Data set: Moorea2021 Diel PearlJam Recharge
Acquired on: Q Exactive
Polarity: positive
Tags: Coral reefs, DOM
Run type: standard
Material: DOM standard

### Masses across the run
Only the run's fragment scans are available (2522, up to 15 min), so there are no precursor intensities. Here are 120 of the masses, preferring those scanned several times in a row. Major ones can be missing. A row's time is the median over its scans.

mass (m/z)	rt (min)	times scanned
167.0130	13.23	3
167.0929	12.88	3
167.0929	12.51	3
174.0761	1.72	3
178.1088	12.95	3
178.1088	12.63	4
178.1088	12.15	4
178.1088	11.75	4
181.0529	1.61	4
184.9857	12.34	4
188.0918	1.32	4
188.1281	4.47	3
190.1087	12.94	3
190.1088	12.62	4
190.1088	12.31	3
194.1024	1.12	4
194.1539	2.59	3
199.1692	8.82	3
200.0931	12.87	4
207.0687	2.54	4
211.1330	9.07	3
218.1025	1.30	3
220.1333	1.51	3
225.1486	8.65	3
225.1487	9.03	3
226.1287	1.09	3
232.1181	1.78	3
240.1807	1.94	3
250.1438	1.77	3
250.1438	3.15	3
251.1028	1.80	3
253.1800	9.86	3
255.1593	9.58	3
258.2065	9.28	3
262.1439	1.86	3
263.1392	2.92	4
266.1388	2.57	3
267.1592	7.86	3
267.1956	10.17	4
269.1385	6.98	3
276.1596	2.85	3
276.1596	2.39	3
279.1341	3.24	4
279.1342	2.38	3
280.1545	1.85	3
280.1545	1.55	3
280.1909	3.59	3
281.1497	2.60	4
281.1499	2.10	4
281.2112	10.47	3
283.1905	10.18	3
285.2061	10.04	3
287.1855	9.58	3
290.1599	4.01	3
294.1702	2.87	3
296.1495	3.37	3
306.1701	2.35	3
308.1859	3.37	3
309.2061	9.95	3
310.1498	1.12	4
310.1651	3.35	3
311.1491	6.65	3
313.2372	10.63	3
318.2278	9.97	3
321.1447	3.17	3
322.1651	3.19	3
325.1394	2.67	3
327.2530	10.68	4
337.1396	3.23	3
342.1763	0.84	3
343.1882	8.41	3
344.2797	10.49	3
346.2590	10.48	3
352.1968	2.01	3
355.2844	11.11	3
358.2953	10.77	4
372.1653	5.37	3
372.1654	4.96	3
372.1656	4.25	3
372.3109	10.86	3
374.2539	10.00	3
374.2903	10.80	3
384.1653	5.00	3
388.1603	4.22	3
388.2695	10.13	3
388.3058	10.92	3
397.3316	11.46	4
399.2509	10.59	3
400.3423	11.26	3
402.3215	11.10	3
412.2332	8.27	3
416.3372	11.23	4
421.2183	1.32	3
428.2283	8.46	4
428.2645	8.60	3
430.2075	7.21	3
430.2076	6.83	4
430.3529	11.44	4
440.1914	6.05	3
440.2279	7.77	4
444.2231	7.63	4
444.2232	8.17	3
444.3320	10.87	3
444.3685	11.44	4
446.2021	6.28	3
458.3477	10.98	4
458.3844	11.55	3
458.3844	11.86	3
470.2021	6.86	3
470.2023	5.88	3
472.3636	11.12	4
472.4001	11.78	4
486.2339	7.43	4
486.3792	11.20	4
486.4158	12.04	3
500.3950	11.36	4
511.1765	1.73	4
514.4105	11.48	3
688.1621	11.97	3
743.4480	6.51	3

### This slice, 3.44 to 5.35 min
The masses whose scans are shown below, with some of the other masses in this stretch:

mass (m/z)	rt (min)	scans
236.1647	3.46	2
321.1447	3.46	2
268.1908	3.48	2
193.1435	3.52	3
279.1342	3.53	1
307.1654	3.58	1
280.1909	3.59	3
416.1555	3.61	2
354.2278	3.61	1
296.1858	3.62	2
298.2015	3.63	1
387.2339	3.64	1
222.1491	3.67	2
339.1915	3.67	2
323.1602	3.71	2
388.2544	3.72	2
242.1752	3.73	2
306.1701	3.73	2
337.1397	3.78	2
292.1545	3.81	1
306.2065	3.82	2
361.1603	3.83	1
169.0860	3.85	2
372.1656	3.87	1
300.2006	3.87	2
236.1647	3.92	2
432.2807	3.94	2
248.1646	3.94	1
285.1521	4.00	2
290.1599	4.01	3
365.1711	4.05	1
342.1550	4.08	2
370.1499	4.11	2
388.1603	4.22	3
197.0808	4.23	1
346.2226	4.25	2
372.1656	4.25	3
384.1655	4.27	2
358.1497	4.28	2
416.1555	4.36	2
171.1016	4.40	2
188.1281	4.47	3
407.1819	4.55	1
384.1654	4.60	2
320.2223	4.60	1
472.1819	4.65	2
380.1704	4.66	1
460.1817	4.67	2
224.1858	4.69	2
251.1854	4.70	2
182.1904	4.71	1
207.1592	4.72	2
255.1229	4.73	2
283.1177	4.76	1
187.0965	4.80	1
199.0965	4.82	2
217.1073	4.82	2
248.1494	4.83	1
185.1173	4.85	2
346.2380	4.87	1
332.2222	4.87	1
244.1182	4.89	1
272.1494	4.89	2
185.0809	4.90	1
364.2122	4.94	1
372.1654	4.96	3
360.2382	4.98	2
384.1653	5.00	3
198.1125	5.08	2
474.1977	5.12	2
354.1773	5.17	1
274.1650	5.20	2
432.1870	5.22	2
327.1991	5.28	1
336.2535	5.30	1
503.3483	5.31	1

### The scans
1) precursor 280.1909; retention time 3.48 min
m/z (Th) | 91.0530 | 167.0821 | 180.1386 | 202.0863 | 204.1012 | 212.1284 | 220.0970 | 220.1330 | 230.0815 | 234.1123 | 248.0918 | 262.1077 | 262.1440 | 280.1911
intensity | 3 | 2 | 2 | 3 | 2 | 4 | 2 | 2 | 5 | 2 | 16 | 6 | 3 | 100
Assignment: Best ion formula, uncertain: C16H26NO3+. This ion alone may not settle the call.

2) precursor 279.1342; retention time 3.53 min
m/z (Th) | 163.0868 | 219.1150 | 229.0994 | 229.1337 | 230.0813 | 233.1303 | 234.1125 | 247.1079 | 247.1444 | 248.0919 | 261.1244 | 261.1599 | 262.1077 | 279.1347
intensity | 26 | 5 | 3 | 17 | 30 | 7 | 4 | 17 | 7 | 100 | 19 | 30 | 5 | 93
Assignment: The ion is C14H19N2O4+.
Peak formulas, by exact mass:
  163.0868 C9H11N2O+
  230.0813 C13H12NO3+
  247.1079 C13H15N2O3+
  248.0919 C13H14NO4+
  261.1244 C14H17N2O3+
  262.1077 C14H16NO4+
  279.1347 C14H19N2O4+ (precursor)

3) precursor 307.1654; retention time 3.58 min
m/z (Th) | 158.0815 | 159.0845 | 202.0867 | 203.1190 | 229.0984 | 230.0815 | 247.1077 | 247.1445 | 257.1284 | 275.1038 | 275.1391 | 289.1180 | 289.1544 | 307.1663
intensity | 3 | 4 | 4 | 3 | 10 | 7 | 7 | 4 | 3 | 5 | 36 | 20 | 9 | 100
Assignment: Likely formula C16H22N2O4 ([M+H]+, ion C16H23N2O4+).
Peak formulas, by exact mass:
  158.0815 C7H12NO3+
  202.0867 C12H12NO2+
  203.1190 C12H15N2O+
  229.0984 C13H13N2O2+
  230.0815 C13H12NO3+
  247.1077 C13H15N2O3+
  247.1445 C14H19N2O2+
  257.1284 C15H17N2O2+
  275.1391 C15H19N2O3+
  289.1544 C16H21N2O3+
  307.1663 C16H23N2O4+ (precursor)

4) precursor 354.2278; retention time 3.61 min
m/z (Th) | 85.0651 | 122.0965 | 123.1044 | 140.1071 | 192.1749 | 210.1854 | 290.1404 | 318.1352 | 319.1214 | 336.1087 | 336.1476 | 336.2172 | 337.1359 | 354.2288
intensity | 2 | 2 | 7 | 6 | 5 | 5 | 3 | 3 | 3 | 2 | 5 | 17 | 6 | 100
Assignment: Best ion formula, uncertain: C19H32NO5+.
Peak formulas, by exact mass:
  85.0651 C5H9O+
  122.0965 C8H12N+
  140.1071 C8H14NO+
  192.1749 C13H22N+
  210.1854 C13H24NO+
  336.2172 C19H30NO4+
  354.2288 C19H32NO5+ (precursor)

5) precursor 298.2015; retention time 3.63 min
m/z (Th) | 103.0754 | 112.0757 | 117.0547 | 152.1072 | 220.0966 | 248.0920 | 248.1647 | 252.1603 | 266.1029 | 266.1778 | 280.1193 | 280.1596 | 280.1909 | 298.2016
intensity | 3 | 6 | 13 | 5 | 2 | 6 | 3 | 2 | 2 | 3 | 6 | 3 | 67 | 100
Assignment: Likely formula C16H27NO4 ([M+H]+, ion C16H28NO4+).
Peak formulas, by exact mass:
  112.0757 C6H10NO+
  117.0547 C5H9O3+
  152.1072 C9H14NO+
  248.1647 C15H22NO2+
  280.1909 C16H26NO3+
  298.2016 C16H28NO4+ (precursor)

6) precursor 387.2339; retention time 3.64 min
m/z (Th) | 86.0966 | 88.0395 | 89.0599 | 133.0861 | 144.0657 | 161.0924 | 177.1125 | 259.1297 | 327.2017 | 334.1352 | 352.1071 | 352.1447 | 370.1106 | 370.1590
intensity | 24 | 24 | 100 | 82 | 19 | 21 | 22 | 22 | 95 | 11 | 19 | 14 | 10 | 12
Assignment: Small ions: 161.0924 C6H13N2O3+, 144.0657 C6H10NO3+, 133.0861 C6H13O3+, 89.0599 C4H9O2+, 88.0395 C3H6NO2+, 86.0966 C5H12N+. Possible markers: 133.0861 (polyethylene glycol unit), 89.0599 (polyethylene glycol unit), 86.0966 (leucine or isoleucine immonium). Formula: undetermined. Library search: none.

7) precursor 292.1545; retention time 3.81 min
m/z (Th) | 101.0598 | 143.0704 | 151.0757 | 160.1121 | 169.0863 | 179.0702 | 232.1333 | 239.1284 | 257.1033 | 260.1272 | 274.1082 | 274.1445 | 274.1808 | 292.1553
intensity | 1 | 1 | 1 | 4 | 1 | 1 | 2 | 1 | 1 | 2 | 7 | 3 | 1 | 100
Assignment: Best ion formula, uncertain: C16H22NO4+.
Peak formulas, by exact mass:
  101.0598 C5H9O2+
  143.0704 C7H11O3+
  151.0757 C9H11O2+
  160.1121 C11H14N+
  169.0863 C9H13O3+
  179.0702 C10H11O3+
  232.1333 C14H18NO2+
  239.1284 C13H19O4+
  274.1445 C16H20NO3+
  292.1553 C16H22NO4+ (precursor)

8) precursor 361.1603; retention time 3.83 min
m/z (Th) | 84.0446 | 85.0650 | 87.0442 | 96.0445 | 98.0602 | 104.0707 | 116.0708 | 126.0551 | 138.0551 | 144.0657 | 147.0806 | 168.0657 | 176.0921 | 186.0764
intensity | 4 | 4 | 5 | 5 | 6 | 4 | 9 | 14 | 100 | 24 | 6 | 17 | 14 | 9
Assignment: Best ion formula, uncertain: C15H25N2O8+.
Peak formulas, by exact mass:
  87.0442 C4H7O2+
  96.0445 C5H6NO+
  98.0602 C5H8NO+
  116.0708 C5H10NO2+
  126.0551 C6H8NO2+
  138.0551 C7H8NO2+
  144.0657 C6H10NO3+
  147.0806 C10H11O+
  168.0657 C8H10NO3+
  176.0921 C7H14NO4+
  186.0764 C8H12NO4+
Candidates, with the chance of each:
  COC(=O)C(C)NC(=O)C(C)OC1C(O)C2COC(O2)C1NC(C)=O as [M+H]+ (in silico) (9%)
  COC(=O)C(C)NC(=O)C(C)OC1C(O)C(CO)OC(O)C1NC(C)=O as [M+H-H2O]+ (in silico) (4%)
  none of these (87%)

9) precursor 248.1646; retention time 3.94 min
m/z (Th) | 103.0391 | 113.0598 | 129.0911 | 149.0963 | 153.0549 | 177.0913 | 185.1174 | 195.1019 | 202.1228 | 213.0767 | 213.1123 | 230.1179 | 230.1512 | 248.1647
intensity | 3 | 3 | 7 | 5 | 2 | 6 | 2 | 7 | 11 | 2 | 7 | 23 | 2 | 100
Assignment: Best ion formula, uncertain: C15H22NO2+.

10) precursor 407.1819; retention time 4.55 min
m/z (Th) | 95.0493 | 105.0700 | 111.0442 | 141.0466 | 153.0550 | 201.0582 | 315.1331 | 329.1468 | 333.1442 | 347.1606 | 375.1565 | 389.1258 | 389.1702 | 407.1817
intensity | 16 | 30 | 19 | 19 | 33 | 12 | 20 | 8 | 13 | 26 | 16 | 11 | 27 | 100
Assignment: Precursor loses CH4O to 375.1565, C2H4O2 to 347.1606. Ranked ion formulas (unconfirmed): C20H27N2O7+, score 0.89. If right, neutral C20H26N2O7, [M+H]+. Under C20H27N2O7+: fragments: 389.1702 C20H25N2O6+, 375.1565 C19H23N2O6+, 347.1606 C18H23N2O5+, 333.1442 C17H21N2O5+, 153.0550 C8H9O3+, 111.0442 C6H7O2+, 105.0700 C8H9+, 95.0493 C6H7O+. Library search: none.

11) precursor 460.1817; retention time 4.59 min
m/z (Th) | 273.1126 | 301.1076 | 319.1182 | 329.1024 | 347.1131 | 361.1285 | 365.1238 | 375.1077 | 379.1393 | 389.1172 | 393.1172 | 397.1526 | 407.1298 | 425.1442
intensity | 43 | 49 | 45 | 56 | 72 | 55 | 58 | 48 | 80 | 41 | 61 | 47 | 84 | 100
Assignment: The ion is C20H30NO11+.
Peak formulas, by exact mass:
  301.1076 C17H17O5+
  319.1182 C17H19O6+
  329.1024 C18H17O6+
  347.1131 C18H19O7+
  361.1285 C19H21O7+
  365.1238 C18H21O8+
  375.1077 C19H19O8+
  379.1393 C19H23O8+
  425.1442 C20H25O10+

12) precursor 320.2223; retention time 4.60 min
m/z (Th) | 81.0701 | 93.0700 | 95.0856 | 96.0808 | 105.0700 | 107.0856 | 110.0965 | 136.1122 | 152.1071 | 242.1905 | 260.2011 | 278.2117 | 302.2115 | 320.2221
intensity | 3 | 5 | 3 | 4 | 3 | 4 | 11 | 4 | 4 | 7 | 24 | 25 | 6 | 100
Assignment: The ion is C19H30NO3+.
Peak formulas, by exact mass:
  81.0701 C6H9+
  93.0700 C7H9+
  95.0856 C7H11+
  96.0808 C6H10N+
  105.0700 C8H9+
  107.0856 C8H11+
  110.0965 C7H12N+
  136.1122 C9H14N+
  152.1071 C9H14NO+
  242.1905 C17H24N+
  260.2011 C17H26NO+
  278.2117 C17H28NO2+
  302.2115 C19H28NO2+
  320.2221 C19H30NO3+ (precursor)

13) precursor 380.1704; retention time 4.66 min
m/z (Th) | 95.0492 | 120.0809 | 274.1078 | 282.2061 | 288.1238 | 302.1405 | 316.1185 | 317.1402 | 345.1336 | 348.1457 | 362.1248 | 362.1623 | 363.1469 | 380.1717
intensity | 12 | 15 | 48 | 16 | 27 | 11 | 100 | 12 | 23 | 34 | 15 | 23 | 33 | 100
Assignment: The ion is C19H26NO7+.
Peak formulas, by exact mass:
  95.0492 C6H7O+
  120.0809 C8H10N+
  274.1078 C15H16NO4+
  288.1238 C16H18NO4+
  316.1185 C17H18NO5+
  345.1336 C19H21O6+
  380.1717 C19H26NO7+ (precursor)

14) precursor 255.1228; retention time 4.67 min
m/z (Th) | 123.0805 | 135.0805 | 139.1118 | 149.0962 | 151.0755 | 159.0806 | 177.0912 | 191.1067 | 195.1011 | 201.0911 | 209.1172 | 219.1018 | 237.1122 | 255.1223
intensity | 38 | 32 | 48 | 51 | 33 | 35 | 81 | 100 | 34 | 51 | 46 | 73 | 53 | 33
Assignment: Likely formula C13H18O5 ([M+H]+, ion C13H19O5+).
Peak formulas, by exact mass:
  123.0805 C8H11O+
  135.0805 C9H11O+
  139.1118 C9H15O+
  149.0962 C10H13O+
  151.0755 C9H11O2+
  159.0806 C11H11O+
  177.0912 C11H13O2+
  191.1067 C12H15O2+
  195.1011 C11H15O3+
  201.0911 C13H13O2+
  209.1172 C12H17O3+
  219.1018 C13H15O3+
  237.1122 C13H17O4+
  255.1223 C13H19O5+ (precursor)

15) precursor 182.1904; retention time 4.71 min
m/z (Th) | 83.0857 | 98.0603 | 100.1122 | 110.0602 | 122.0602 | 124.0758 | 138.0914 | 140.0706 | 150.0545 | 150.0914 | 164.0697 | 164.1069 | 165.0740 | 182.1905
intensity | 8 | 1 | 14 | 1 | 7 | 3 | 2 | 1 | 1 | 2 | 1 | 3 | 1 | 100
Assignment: The ion is C12H24N+.
Peak formulas, by exact mass:
  83.0857 C6H11+
  100.1122 C6H14N+
  182.1905 C12H24N+ (precursor)

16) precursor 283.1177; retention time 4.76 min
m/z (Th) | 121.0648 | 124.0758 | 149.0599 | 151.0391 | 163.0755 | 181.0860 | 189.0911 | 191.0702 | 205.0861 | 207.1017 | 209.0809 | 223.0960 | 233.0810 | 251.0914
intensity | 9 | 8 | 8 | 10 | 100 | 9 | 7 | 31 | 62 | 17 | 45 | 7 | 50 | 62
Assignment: The ion is C14H19O6+.
Peak formulas, by exact mass:
  121.0648 C8H9O+
  149.0599 C9H9O2+
  151.0391 C8H7O3+
  163.0755 C10H11O2+
  181.0860 C10H13O3+
  189.0911 C12H13O2+
  191.0702 C11H11O3+
  205.0861 C12H13O3+
  207.1017 C12H15O3+
  209.0809 C11H13O4+
  223.0960 C12H15O4+
  233.0810 C13H13O4+
  251.0914 C13H15O5+

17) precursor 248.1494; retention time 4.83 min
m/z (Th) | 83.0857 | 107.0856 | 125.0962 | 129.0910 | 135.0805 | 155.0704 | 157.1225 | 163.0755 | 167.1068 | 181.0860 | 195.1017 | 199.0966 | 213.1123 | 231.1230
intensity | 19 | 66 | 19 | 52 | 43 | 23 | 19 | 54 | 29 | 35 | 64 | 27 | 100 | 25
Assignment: The ion is C11H22NO5+.
Peak formulas, by exact mass:
  83.0857 C6H11+
  107.0856 C8H11+
  125.0962 C8H13O+
  129.0910 C7H13O2+
  135.0805 C9H11O+
  155.0704 C8H11O3+
  157.1225 C9H17O2+
  163.0755 C10H11O2+
  167.1068 C10H15O2+
  181.0860 C10H13O3+
  195.1017 C11H15O3+
  199.0966 C10H15O4+
  213.1123 C11H17O4+
  231.1230 C11H19O5+

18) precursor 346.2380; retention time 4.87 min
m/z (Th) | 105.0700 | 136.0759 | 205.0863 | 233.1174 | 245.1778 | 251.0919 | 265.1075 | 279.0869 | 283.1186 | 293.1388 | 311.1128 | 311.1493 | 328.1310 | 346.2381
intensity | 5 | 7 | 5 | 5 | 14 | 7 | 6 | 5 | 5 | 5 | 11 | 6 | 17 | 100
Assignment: Small ions: 136.0759 C8H10NO+, 105.0700 C8H9+. Possible markers: 136.0759 (tyrosine immonium). Formula: undetermined. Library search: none.

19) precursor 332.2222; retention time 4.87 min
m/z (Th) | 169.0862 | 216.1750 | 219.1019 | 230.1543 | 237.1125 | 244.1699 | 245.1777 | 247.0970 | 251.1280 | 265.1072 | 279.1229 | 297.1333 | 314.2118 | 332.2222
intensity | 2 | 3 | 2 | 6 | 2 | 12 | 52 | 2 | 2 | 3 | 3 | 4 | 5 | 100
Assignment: The ion is C20H30NO3+.
Peak formulas, by exact mass:
  216.1750 C15H22N+
  219.1019 C13H15O3+
  230.1543 C15H20NO+
  244.1699 C16H22NO+
  245.1777 C16H23NO+•
  314.2118 C20H28NO2+
  332.2222 C20H30NO3+ (precursor)

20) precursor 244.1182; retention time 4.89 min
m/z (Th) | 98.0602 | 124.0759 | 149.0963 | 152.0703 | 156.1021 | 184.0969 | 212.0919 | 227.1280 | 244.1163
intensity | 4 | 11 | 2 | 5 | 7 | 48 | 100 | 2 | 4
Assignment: The ion is C11H18NO5+.
Peak formulas, by exact mass:
  124.0759 C7H10NO+
  152.0703 C8H10NO2+
  156.1021 C8H14NO2+
  184.0969 C9H14NO3+
  212.0919 C10H14NO4+
  244.1163 C11H18NO5+ (precursor)

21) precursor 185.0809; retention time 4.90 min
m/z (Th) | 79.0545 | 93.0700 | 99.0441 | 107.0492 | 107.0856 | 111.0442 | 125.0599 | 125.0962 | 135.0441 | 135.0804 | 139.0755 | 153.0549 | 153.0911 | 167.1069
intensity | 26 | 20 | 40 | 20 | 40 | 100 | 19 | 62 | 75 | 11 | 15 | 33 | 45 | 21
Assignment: The ion is C9H13O4+.
Peak formulas, by exact mass:
  79.0545 C6H7+
  93.0700 C7H9+
  99.0441 C5H7O2+
  107.0492 C7H7O+
  107.0856 C8H11+
  111.0442 C6H7O2+
  125.0599 C7H9O2+
  135.0441 C8H7O2+
  139.0755 C8H11O2+
  153.0549 C8H9O3+

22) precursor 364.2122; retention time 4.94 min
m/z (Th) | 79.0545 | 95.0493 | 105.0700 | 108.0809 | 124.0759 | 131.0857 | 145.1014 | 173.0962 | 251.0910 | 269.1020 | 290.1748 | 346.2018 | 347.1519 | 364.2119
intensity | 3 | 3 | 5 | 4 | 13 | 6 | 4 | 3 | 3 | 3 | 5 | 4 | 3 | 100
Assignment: The ion is C20H30NO5+.
Peak formulas, by exact mass:
  79.0545 C6H7+
  95.0493 C6H7O+
  105.0700 C8H9+
  108.0809 C7H10N+
  124.0759 C7H10NO+
  131.0857 C10H11+
  145.1014 C11H13+
  173.0962 C12H13O+
  251.0910 C13H15O5+
  290.1748 C17H24NO3+
  346.2018 C20H28NO4+
  364.2119 C20H30NO5+ (precursor)

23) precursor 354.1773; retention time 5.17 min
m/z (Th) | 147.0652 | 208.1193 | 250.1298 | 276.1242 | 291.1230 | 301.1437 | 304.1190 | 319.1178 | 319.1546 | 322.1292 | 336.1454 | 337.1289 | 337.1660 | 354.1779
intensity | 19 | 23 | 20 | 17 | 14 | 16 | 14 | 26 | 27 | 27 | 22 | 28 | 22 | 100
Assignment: Precursor loses C6H10O4 to 208.1193. Small ions: 147.0652 C6H11O4+. Formula: undetermined. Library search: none.

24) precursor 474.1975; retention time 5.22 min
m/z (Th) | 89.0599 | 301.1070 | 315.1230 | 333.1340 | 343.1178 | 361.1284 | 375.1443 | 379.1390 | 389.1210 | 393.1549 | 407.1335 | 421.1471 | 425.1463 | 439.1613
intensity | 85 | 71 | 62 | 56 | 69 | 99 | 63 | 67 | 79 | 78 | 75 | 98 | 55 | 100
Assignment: Likely formula C21H28O11 ([M+NH4]+, ion C21H32NO11+).
Peak formulas, by exact mass:
  89.0599 C4H9O2+
  315.1230 C18H19O5+
  333.1340 C18H21O6+
  343.1178 C19H19O6+
  361.1284 C19H21O7+
  375.1443 C20H23O7+
  379.1390 C19H23O8+
  393.1549 C20H25O8+
  407.1335 C20H23O9+
  439.1613 C21H27O10+

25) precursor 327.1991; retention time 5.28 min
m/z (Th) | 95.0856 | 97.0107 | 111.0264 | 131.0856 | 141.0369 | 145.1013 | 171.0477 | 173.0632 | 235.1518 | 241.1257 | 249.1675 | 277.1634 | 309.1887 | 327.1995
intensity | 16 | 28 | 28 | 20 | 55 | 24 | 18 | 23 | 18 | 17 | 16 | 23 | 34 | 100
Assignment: The ion is C18H31O3S+.
Peak formulas, by exact mass:
  95.0856 C7H11+
  97.0107 C5H5S+
  111.0264 C6H7S+
  131.0856 C10H11+
  141.0369 C7H9OS+
  145.1013 C11H13+
  171.0477 C8H11O2S+
  173.0632 C8H13O2S+
  235.1518 C15H23S+
  241.1257 C13H21O2S+
  249.1675 C16H25S+
  309.1887 C18H29O2S+
  327.1995 C18H31O3S+ (precursor)

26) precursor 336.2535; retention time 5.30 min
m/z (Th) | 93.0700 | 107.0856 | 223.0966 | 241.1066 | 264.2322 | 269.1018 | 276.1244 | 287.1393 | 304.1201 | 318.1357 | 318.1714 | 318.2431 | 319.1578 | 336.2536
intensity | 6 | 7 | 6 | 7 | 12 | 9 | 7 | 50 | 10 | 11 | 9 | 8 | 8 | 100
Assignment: Best ion formula, uncertain: C20H34NO3+.

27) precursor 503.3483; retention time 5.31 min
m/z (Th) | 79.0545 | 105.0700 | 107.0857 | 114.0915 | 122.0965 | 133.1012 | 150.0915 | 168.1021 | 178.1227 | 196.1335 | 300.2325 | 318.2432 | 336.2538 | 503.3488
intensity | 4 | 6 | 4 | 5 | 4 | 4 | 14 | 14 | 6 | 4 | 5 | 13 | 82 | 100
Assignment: The ion is C29H47N2O5+.
Peak formulas, by exact mass:
  79.0545 C6H7+
  105.0700 C8H9+
  107.0857 C8H11+
  114.0915 C6H12NO+
  122.0965 C8H12N+
  133.1012 C10H13+
  150.0915 C9H12NO+
  168.1021 C9H14NO2+
  178.1227 C11H16NO+
  196.1335 C11H18NO2+
  300.2325 C20H30NO+
  318.2432 C20H32NO2+
  336.2538 C20H34NO3+
  503.3488 C29H47N2O5+ (precursor)

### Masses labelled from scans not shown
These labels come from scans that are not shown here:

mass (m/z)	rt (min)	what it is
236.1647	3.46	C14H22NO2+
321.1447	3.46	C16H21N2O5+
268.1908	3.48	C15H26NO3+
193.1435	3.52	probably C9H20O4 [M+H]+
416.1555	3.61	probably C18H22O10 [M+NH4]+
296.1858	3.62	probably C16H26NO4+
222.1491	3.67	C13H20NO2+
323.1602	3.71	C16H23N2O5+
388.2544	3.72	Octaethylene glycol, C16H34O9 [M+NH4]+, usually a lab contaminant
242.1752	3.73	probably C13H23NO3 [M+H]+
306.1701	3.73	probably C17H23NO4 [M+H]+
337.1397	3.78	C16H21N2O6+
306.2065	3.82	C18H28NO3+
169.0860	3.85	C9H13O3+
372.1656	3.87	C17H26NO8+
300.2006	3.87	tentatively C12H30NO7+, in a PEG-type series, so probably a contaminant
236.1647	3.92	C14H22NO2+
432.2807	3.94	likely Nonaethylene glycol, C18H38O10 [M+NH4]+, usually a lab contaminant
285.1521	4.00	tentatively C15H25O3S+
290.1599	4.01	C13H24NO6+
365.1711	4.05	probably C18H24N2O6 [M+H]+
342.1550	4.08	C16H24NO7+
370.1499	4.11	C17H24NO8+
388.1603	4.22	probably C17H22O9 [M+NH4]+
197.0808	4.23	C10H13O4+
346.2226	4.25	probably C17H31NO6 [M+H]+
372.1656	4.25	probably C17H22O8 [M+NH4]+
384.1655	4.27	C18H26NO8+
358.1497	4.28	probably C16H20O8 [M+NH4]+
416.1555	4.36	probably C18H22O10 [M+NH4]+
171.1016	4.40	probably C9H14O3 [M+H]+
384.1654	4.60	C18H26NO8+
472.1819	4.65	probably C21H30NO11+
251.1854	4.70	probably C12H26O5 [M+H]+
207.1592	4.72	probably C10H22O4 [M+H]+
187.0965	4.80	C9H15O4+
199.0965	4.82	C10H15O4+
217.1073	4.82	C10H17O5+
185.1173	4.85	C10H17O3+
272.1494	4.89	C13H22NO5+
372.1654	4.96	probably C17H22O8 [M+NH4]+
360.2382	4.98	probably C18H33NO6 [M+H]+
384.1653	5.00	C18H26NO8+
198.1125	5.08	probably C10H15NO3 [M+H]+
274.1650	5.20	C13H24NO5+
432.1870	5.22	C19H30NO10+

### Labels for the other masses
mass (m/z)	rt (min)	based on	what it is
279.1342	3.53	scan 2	C14H19N2O4+
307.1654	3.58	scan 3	probably C16H22N2O4 [M+H]+
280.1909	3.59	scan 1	tentatively C16H26NO3+
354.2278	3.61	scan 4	tentatively C19H32NO5+
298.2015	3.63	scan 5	probably C16H27NO4 [M+H]+
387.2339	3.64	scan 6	unassigned
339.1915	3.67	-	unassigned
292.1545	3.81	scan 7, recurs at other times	tentatively C16H22NO4+ (perhaps background, or a peak's tail)
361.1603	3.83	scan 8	tentatively C15H25N2O8+
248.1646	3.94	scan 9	tentatively C15H22NO2+
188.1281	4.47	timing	probably [M+NH4]+ of the molecule that gives 171.1016 (C9H14O3)
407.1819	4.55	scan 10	unassigned
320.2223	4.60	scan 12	C19H30NO3+
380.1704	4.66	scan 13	C19H26NO7+
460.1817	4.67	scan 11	C20H30NO11+
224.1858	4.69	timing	probably [M+NH4]+ of the molecule that gives 207.1592 (C10H22O4)
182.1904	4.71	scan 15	C12H24N+
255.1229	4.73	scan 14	probably C13H18O5 [M+H]+
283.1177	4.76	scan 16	C14H19O6+
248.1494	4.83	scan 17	C11H22NO5+
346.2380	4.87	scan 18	unassigned
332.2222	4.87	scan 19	C20H30NO3+
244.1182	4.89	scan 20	C11H18NO5+
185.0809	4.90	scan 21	C9H13O4+
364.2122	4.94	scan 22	C20H30NO5+
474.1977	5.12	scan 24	probably C21H28O11 [M+NH4]+
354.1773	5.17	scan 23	unassigned
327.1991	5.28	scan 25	C18H31O3S+
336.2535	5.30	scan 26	tentatively C20H34NO3+
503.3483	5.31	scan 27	C29H47N2O5+

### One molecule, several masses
- At 4.40 min, 2 masses probably come from one molecule, C9H14O3: 171.1016 [M+H]+ and 188.1281 [M+NH4]+.
- At 4.72 min, 2 masses probably come from one molecule, C10H22O4: 207.1592 [M+H]+ and 224.1858 [M+NH4]+.